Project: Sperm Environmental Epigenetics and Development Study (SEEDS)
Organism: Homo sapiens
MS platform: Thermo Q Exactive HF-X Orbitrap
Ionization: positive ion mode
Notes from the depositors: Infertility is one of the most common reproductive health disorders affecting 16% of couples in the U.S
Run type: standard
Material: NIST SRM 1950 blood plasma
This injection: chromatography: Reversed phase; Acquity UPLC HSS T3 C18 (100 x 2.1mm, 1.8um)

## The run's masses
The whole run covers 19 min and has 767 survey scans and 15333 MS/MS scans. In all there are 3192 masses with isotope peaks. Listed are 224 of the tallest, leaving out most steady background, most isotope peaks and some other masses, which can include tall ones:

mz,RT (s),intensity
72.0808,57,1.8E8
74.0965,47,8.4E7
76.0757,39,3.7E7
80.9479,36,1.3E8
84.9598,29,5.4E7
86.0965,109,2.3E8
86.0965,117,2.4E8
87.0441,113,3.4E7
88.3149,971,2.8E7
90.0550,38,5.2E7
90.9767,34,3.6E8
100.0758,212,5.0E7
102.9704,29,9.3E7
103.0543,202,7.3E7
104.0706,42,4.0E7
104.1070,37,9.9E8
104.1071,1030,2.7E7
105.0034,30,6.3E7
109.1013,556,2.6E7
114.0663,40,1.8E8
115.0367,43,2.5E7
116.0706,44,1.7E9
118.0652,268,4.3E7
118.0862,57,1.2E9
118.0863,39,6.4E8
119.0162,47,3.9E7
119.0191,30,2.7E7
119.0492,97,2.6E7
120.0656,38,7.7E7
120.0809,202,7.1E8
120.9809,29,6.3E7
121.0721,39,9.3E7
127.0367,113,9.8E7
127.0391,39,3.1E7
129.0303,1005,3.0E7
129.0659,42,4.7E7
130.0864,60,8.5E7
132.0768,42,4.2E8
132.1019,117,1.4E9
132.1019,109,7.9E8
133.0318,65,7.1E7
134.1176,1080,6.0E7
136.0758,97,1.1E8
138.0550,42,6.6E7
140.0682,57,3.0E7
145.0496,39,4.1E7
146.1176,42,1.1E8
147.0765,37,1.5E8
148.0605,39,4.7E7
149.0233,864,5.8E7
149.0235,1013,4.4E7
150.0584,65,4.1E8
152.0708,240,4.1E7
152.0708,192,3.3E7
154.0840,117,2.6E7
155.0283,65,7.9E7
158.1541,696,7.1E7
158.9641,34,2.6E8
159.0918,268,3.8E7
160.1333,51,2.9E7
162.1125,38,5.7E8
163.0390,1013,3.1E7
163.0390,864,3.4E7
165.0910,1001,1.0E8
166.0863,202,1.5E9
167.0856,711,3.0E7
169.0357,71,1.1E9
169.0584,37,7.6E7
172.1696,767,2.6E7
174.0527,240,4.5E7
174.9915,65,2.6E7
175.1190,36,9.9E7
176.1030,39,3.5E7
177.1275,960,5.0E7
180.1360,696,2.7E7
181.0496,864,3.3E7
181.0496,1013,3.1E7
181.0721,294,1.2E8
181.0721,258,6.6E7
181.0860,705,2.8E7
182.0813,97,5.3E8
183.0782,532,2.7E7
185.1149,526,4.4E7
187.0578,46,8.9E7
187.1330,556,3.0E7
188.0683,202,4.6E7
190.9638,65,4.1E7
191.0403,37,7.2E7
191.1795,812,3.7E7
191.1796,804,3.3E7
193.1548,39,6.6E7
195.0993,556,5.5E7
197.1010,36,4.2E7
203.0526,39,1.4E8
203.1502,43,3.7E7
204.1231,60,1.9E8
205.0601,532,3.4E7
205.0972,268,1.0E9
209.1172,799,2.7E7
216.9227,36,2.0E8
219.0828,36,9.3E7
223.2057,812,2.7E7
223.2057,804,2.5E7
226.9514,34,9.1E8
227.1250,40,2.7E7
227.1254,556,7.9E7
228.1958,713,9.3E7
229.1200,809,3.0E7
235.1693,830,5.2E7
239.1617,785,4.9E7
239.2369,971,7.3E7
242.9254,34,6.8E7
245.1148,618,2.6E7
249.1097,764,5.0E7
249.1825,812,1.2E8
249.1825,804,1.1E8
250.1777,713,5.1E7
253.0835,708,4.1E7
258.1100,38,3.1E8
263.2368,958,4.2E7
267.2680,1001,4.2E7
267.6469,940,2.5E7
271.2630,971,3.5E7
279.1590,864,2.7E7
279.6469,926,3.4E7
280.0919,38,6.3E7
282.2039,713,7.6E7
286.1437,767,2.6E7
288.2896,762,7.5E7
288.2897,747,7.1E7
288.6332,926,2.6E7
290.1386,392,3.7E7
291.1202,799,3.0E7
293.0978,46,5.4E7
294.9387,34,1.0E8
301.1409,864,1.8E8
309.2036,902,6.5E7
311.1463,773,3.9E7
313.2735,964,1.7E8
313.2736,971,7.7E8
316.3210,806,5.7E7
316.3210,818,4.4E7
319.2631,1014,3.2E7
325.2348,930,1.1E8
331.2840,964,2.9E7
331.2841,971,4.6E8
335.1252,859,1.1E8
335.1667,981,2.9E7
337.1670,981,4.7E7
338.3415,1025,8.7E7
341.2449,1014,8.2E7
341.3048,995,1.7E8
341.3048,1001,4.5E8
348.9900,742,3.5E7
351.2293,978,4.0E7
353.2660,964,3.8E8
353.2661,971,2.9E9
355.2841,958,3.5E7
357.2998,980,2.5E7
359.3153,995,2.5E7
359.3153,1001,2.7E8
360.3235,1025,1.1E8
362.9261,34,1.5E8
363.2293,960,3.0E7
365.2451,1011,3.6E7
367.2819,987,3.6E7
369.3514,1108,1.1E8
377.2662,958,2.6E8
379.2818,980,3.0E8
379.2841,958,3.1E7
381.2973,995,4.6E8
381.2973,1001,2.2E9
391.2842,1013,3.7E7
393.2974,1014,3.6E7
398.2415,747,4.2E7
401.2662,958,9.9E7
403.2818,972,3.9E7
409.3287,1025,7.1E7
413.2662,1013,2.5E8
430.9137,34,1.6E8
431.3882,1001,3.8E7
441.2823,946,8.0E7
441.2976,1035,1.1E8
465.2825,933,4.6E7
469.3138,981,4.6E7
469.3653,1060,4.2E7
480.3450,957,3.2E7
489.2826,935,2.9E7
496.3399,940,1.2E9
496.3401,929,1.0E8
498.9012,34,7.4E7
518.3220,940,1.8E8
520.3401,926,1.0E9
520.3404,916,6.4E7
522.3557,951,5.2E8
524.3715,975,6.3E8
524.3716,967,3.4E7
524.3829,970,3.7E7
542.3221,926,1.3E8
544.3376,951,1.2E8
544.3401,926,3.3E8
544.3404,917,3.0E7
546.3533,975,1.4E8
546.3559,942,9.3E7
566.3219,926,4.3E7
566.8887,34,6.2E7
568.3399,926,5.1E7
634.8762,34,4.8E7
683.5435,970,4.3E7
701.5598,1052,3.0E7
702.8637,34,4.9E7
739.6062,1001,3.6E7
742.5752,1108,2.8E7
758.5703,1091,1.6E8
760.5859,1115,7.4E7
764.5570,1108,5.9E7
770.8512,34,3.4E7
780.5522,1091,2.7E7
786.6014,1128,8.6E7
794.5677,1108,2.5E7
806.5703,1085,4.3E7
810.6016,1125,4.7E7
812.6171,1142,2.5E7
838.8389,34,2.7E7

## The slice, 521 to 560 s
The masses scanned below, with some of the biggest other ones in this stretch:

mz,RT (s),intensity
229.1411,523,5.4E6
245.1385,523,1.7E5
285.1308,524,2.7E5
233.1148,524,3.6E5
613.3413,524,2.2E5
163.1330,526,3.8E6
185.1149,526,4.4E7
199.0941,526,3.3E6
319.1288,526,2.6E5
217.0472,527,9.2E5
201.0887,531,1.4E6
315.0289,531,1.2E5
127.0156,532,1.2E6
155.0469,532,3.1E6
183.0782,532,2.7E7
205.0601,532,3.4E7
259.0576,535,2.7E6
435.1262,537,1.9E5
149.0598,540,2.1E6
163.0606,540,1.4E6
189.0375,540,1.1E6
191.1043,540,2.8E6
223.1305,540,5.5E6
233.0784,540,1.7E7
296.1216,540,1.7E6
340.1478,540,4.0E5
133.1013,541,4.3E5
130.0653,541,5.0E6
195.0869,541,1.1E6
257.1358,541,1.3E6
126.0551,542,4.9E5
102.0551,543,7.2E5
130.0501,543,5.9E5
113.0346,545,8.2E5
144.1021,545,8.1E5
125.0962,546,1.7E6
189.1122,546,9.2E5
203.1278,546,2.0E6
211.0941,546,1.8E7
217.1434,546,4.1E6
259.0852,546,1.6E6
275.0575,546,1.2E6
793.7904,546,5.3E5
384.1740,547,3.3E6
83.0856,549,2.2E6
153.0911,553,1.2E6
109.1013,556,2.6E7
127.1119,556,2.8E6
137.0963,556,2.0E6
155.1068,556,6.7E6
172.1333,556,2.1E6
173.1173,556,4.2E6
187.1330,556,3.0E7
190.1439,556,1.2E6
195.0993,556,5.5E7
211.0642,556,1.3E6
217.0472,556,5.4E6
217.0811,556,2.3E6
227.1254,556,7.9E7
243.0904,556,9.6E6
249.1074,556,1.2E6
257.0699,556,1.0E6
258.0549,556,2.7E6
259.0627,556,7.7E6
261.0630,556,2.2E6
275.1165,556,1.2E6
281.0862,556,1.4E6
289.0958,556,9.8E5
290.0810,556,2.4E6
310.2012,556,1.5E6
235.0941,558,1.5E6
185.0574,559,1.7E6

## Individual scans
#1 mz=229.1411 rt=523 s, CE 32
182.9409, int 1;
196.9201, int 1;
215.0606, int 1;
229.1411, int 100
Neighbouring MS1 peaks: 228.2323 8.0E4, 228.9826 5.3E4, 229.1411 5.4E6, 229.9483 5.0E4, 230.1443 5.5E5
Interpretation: Likely inorganic or metal-containing ion. A better scan would help confirm this. Confidence 0.78.

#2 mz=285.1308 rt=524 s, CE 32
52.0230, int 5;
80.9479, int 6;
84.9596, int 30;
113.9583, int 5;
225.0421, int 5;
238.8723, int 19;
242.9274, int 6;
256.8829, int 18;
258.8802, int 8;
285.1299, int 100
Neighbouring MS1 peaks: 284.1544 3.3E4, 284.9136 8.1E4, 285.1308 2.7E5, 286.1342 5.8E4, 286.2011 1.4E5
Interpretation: The ion is C12H22NaO6+. This ion alone may not settle the call.

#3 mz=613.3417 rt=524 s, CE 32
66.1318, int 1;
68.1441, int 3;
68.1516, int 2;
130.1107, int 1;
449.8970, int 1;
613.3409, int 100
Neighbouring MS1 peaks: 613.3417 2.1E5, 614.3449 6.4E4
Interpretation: The ion is C26H54NaO14+. This ion alone may not settle the call.

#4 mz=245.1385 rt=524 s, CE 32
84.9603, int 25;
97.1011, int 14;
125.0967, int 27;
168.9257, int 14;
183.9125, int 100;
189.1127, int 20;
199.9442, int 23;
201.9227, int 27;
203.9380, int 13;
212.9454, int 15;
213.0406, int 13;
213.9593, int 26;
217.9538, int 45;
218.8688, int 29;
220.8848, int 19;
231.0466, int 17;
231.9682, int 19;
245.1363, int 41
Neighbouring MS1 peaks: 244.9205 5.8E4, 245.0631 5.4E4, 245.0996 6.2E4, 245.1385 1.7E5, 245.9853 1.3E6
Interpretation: The ion is C12H21O5+. A better scan would help confirm this. Much of the strong signal is not assigned to this ion. The spectrum may be mixed.

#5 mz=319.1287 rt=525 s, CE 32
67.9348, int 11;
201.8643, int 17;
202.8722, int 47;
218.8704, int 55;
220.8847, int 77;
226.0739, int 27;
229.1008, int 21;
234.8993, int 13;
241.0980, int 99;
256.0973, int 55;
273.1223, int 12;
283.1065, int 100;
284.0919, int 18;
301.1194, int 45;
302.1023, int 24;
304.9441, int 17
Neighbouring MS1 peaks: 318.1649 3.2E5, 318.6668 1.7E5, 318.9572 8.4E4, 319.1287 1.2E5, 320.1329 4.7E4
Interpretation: Ion formula probably C16H19N2O5+. The spectrum may be mixed.

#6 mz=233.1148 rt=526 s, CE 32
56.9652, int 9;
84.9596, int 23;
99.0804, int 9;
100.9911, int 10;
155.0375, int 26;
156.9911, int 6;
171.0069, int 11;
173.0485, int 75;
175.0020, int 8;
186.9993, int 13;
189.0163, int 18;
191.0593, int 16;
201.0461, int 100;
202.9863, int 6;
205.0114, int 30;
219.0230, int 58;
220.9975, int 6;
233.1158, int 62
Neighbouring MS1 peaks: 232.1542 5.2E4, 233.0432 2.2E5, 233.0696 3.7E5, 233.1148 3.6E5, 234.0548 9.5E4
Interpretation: By mass alone: 99.0804 C6H11O+. The spectrum may be mixed.

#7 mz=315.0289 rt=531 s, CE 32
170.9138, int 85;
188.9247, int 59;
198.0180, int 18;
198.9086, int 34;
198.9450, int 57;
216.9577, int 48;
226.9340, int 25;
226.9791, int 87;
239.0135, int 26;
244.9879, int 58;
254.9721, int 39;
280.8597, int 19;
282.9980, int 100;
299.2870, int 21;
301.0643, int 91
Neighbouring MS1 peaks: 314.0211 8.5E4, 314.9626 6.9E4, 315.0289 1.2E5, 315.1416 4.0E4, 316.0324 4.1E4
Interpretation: Likely inorganic or metal-containing ion. Confidence 0.65.

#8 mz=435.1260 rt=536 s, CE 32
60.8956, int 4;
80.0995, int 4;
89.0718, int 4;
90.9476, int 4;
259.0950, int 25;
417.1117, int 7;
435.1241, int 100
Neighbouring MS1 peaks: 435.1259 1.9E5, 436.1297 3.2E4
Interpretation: Neutral losses: C6H8O6 to 259.0950. Ranked ion formulas (unconfirmed): C14H28O13P+, score 0.65. If right, neutral C14H27O13P, [M+H]+.

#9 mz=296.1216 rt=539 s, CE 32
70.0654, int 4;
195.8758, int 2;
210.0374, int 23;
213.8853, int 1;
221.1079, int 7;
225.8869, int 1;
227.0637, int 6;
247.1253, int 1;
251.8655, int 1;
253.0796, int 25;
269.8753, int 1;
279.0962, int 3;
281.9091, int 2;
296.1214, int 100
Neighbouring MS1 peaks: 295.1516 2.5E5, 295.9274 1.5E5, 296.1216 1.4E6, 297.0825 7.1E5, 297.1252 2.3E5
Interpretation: Level 2: C17H17N3S | [M+H]+ | c1ccc2c(c1)N=C(N1CCNCC1)c1ccccc1S2.
Peak assignments:
m/z 70.0654 C4H8N+
m/z 210.0374 C13H8NS+ (C4H10N2 lost)
m/z 221.1079 C15H13N2+ (C2H5NS lost)
m/z 227.0637 C13H11N2S+ (C4H7N lost)
m/z 253.0796 C15H13N2S+ (C2H5N lost)
m/z 279.0962 C17H15N2S+ (NH3 lost)
m/z 296.1214 precursor

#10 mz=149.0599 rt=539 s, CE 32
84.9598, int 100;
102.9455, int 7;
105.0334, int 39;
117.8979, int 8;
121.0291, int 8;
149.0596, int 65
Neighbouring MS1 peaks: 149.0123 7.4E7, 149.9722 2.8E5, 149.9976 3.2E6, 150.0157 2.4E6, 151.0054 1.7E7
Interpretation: Ion formula probably C9H9O2+. A better scan would help confirm this. The spectrum may be mixed.

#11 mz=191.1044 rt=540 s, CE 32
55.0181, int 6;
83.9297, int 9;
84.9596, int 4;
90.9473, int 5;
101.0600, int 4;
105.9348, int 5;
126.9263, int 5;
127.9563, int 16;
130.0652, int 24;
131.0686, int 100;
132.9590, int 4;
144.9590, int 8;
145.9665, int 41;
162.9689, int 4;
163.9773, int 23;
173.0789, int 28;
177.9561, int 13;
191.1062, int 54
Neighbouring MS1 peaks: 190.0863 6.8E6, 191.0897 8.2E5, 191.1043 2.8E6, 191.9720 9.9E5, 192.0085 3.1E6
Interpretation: Likely inorganic or metal-containing ion. A better scan would help confirm this. Confidence 0.78.

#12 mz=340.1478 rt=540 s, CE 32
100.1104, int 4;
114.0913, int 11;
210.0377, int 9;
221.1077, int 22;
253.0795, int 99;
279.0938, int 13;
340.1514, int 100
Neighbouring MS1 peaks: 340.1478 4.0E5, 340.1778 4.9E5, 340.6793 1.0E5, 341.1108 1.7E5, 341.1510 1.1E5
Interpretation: Ranked ion formulas (unconfirmed): C19H22N3OS+, score 0.92. If right, neutral C19H21N3OS, [M+H]+. Assuming C19H22N3OS+: fragment formulas: 253.0795 C15H13N2S+, 221.1077 C15H13N2+, 210.0377 C13H8NS+, 114.0913 C6H12NO+. The spectrum may be mixed.

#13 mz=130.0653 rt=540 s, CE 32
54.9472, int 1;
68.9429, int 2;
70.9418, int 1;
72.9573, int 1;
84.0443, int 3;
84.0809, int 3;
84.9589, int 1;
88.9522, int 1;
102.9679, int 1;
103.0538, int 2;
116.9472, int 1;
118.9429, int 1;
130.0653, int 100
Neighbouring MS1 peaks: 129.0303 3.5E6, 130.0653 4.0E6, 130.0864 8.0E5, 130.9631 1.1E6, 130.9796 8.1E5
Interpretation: Ion formula probably C9H8N+. May be an in-source fragment.

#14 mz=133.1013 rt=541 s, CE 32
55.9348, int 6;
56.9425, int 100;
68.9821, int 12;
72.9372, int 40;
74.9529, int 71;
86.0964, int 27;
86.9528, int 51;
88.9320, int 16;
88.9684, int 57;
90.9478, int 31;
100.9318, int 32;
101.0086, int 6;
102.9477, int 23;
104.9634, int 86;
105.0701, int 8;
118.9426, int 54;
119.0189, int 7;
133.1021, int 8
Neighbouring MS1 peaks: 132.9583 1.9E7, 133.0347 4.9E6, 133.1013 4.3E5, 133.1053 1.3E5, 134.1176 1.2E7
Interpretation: Likely inorganic or metal-containing ion. Confidence 0.80. The spectrum may be mixed.

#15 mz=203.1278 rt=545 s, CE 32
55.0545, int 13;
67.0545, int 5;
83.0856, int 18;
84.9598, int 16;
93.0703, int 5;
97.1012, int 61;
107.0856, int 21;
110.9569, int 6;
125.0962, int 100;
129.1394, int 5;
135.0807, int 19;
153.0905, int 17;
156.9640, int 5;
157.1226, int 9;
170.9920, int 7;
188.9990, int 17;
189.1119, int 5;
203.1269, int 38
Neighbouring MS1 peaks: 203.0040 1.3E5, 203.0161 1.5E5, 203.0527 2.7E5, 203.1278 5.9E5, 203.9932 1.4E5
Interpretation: The ion is C10H19O4+. May be an in-source fragment. Confidence 1.00.
Peak assignments:
m/z 55.0545 C4H7+
m/z 67.0545 C5H7+
m/z 83.0856 C6H11+
m/z 93.0703 C7H9+
m/z 97.1012 C7H13+
m/z 107.0856 C8H11+
m/z 125.0962 C8H13O+ (C2H6O3 lost)
m/z 135.0807 C9H11O+
m/z 153.0905 C9H13O2+
m/z 157.1226 C9H17O2+ (CH2O2 lost)
m/z 189.1119 C9H17O4+ (CH2 lost)
m/z 203.1269 precursor

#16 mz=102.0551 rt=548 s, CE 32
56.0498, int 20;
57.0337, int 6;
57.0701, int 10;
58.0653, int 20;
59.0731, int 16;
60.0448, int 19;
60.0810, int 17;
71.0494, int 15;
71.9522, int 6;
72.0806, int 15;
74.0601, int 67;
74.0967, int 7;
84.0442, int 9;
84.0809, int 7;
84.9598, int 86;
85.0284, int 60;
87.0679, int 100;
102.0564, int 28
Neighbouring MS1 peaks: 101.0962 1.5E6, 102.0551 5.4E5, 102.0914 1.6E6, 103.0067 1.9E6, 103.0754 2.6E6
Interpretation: Ion C4H8NO2+, likely [M+H]+ of C4H7NO2; structure open. The spectrum may be mixed.

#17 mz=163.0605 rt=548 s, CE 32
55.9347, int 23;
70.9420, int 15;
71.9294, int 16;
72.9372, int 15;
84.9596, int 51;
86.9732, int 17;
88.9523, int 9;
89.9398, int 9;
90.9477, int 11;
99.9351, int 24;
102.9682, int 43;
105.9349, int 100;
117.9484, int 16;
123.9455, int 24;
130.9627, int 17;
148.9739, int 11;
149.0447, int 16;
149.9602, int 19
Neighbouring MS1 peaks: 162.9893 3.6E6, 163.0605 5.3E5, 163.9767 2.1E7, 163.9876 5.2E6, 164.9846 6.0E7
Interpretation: Likely inorganic or metal-containing ion. Confidence 0.80. The spectrum may be mixed.

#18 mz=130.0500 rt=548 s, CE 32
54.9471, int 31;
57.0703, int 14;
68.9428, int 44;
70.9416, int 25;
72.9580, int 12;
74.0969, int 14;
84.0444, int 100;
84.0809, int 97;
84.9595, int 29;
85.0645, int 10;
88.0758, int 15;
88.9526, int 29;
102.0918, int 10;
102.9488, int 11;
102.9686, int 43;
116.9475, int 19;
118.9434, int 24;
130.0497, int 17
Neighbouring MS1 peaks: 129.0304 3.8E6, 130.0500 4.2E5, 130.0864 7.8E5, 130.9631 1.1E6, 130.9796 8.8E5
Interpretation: Ion C5H8NO3+, likely [M+H]+ of C5H7NO3; structure open. Much of the strong signal is not assigned to this ion. The spectrum may be mixed.

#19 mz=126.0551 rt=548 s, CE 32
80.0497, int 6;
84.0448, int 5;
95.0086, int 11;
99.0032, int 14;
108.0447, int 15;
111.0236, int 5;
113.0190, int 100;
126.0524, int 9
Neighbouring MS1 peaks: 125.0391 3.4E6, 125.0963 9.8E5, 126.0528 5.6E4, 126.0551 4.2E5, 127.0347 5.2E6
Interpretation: Ion formula probably C6H8NO2+. Much of the strong signal is not assigned to this ion. The spectrum may be mixed.

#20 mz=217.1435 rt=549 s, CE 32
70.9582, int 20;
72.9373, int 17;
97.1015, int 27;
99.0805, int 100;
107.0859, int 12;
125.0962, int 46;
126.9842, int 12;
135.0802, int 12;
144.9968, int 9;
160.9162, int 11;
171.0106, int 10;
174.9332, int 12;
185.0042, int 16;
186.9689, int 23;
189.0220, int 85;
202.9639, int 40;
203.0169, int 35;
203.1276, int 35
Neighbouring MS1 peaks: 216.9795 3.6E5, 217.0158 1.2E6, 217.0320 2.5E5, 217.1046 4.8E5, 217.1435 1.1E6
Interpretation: Ion C11H21O4+, likely [M+H]+ of C11H20O4; structure open. The spectrum may be mixed.

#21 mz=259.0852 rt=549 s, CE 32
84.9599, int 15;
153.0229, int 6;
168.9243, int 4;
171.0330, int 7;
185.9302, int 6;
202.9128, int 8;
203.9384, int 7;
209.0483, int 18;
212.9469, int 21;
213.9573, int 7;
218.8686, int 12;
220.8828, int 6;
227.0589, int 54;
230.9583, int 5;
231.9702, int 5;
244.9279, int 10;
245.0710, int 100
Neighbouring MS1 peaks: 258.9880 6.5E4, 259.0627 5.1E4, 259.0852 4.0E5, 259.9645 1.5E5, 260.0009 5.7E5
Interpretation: Likely metal adduct ion. Confidence 0.89.

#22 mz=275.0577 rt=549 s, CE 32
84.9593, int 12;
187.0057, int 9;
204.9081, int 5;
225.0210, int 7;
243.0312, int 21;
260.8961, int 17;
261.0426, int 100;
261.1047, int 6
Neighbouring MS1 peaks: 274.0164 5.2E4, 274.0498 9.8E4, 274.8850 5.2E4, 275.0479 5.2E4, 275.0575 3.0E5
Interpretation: Neutral losses: CH4O to 243.0312. Ranked ion formulas (unconfirmed): C10H12N4NaO2S+, score 0.14.

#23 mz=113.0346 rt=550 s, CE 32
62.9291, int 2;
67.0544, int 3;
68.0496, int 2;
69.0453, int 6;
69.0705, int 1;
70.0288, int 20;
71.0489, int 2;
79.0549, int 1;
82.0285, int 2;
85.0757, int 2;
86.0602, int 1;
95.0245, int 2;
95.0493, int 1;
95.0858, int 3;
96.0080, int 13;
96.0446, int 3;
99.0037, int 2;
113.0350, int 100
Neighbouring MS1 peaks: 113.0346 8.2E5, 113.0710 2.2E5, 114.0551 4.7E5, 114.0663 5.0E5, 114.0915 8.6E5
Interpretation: Tentatively Uracil, O=c1cc[nH]c(=O)[nH]1 (C4H4N2O2, [M+H]+). Confidence 0.65. The spectrum may be mixed.
Peak assignments:
m/z 69.0453 C3H5N2+ (CO2 lost)
m/z 70.0288 C3H4NO+ (HNCO lost)
m/z 95.0245 C4H3N2O+ (H2O lost)
m/z 96.0080 C4H2NO2+ (NH3 lost)
m/z 113.0350 precursor
Chance of each structure for C4H4N2O2 [M+H]+:
Uracil, O=c1cc[nH]c(=O)[nH]1 (0.65)
something else (0.35)

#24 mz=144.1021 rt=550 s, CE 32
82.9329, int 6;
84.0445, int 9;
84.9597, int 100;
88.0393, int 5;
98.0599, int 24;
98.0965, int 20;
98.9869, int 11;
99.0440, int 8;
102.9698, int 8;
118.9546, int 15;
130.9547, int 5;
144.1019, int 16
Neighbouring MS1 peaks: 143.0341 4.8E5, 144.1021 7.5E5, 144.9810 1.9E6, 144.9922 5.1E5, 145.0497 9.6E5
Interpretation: The ion is C7H14NO2+. Much of the strong signal is not assigned to this ion. The spectrum may be mixed.

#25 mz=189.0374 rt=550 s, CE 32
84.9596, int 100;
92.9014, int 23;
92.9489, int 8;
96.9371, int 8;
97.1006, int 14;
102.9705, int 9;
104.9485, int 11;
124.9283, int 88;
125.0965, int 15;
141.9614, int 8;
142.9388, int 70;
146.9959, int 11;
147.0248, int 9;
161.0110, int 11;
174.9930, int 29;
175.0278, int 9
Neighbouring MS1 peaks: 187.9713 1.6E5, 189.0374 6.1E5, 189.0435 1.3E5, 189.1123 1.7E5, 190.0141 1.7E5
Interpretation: Likely inorganic or metal-containing ion. Confidence 0.80. The spectrum may be mixed.

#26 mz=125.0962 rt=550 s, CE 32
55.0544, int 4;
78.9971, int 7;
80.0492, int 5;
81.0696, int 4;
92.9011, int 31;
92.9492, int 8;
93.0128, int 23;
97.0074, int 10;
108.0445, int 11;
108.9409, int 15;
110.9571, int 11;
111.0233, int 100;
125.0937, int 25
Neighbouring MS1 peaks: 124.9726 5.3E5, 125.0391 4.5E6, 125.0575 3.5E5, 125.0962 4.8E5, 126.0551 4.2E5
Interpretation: The ion is C8H13O+. A better scan would help confirm this. Much of the strong signal is not assigned to this ion. The spectrum may be mixed.

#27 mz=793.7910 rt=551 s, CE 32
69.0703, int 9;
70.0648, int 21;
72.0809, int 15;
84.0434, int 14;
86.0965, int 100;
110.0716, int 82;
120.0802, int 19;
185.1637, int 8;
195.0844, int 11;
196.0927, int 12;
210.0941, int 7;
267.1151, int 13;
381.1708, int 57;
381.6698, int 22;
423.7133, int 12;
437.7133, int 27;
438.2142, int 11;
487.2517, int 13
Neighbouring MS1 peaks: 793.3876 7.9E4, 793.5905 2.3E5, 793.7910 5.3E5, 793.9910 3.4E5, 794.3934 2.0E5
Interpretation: By mass alone: 110.0716 C5H8N3+, 86.0965 C5H12N+, 72.0809 C4H10N+, 70.0648 C4H8N+, 69.0703 C5H9+. Commonly read as 110.0716 (histidine immonium), 86.0965 (leucine or isoleucine immonium), 70.0648 (proline immonium), though other structures fit. The spectrum may be mixed.

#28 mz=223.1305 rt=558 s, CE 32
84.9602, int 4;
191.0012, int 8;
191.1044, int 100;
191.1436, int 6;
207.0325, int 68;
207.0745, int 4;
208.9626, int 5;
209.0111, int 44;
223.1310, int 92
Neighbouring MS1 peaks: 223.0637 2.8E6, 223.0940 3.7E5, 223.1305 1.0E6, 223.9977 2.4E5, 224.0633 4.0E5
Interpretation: Ion C11H20NaO3+, likely [M+Na]+ of C11H20O3; structure open. The spectrum may be mixed.

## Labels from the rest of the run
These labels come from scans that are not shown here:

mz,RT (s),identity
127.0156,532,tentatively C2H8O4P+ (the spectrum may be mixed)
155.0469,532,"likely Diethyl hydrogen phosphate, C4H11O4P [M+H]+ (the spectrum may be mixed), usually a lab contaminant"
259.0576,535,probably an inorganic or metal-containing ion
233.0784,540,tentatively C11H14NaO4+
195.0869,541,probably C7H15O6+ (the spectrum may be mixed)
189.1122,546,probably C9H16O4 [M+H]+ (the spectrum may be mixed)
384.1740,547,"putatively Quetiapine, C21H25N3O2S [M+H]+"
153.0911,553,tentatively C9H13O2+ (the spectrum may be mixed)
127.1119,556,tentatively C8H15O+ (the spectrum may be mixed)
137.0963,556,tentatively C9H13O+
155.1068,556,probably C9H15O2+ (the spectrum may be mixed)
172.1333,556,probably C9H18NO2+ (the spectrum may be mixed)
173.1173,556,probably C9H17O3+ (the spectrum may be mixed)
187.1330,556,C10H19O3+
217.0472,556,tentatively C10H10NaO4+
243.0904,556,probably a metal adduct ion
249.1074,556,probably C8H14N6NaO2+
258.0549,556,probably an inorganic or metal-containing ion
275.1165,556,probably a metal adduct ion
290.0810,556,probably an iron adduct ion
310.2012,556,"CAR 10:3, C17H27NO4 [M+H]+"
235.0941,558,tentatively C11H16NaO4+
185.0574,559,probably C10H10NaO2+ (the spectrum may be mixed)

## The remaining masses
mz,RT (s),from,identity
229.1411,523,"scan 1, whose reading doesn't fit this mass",no label
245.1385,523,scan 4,probably C12H21O5+ (the spectrum may be mixed)
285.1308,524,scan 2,probably C12H22NaO6+
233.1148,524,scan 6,no label
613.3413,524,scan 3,probably C26H54NaO14+
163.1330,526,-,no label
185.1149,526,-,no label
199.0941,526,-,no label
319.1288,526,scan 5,tentatively C16H19N2O5+ (the spectrum may be mixed)
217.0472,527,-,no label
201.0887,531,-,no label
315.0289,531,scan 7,probably an inorganic or metal-containing ion
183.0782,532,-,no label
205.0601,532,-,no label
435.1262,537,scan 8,no label
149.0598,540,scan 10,tentatively C9H9O2+ (the spectrum may be mixed)
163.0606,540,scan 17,probably an inorganic or metal-containing ion
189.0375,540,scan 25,probably an inorganic or metal-containing ion
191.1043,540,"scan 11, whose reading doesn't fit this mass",no label
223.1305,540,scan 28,probably C11H20O3 [M+Na]+ (the spectrum may be mixed)
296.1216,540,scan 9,"putatively c1ccc2c(c1)N=C(N1CCNCC1)c1ccccc1S2, C17H17N3S [M+H]+"
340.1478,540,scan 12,no label
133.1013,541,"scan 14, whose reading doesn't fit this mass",no label
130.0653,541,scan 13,tentatively C9H8N+
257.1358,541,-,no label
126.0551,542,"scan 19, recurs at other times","tentatively C6H8NO2+ (the spectrum may be mixed) (perhaps background, or a peak's tail)"
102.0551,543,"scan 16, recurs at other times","probably C4H7NO2 [M+H]+ (the spectrum may be mixed) (perhaps background, or a peak's tail)"
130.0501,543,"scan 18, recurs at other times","probably C5H7NO3 [M+H]+ (the spectrum may be mixed) (perhaps background, or a peak's tail)"
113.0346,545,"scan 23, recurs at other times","tentatively Uracil, C4H4N2O2 [M+H]+ (the spectrum may be mixed) (perhaps background, or a peak's tail)"
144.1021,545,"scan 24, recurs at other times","probably C7H14NO2+ (the spectrum may be mixed) (perhaps background, or a peak's tail)"
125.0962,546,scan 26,probably C8H13O+ (the spectrum may be mixed)
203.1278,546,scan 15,C10H19O4+
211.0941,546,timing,probably [M+Na]+ of the molecule that gives 189.1122 (C9H16O4)
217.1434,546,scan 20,probably C11H20O4 [M+H]+ (the spectrum may be mixed)
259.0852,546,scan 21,probably a metal adduct ion
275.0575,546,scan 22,no label
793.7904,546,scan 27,no label
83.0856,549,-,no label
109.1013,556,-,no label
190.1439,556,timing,probably [M+NH4]+ of the molecule that gives 173.1173 (C9H16O3)
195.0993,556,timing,probably [M+Na]+ of the molecule that gives 173.1173 (C9H16O3)
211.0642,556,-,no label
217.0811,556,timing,probably [M+2Na-H]+ of the molecule that gives 173.1173 (C9H16O3)
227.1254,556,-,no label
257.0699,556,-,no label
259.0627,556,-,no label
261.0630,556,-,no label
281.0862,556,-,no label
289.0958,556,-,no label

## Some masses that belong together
- At 546 s, 2 masses probably come from one molecule, C9H16O4: 189.1122 [M+H]+ and 211.0941 [M+Na]+.
- At 556 s, 4 masses probably come from one molecule, C9H16O3: 173.1173 [M+H]+, 195.0993 [M+Na]+, 190.1439 [M+NH4]+ and 217.0811 [M+2Na-H]+.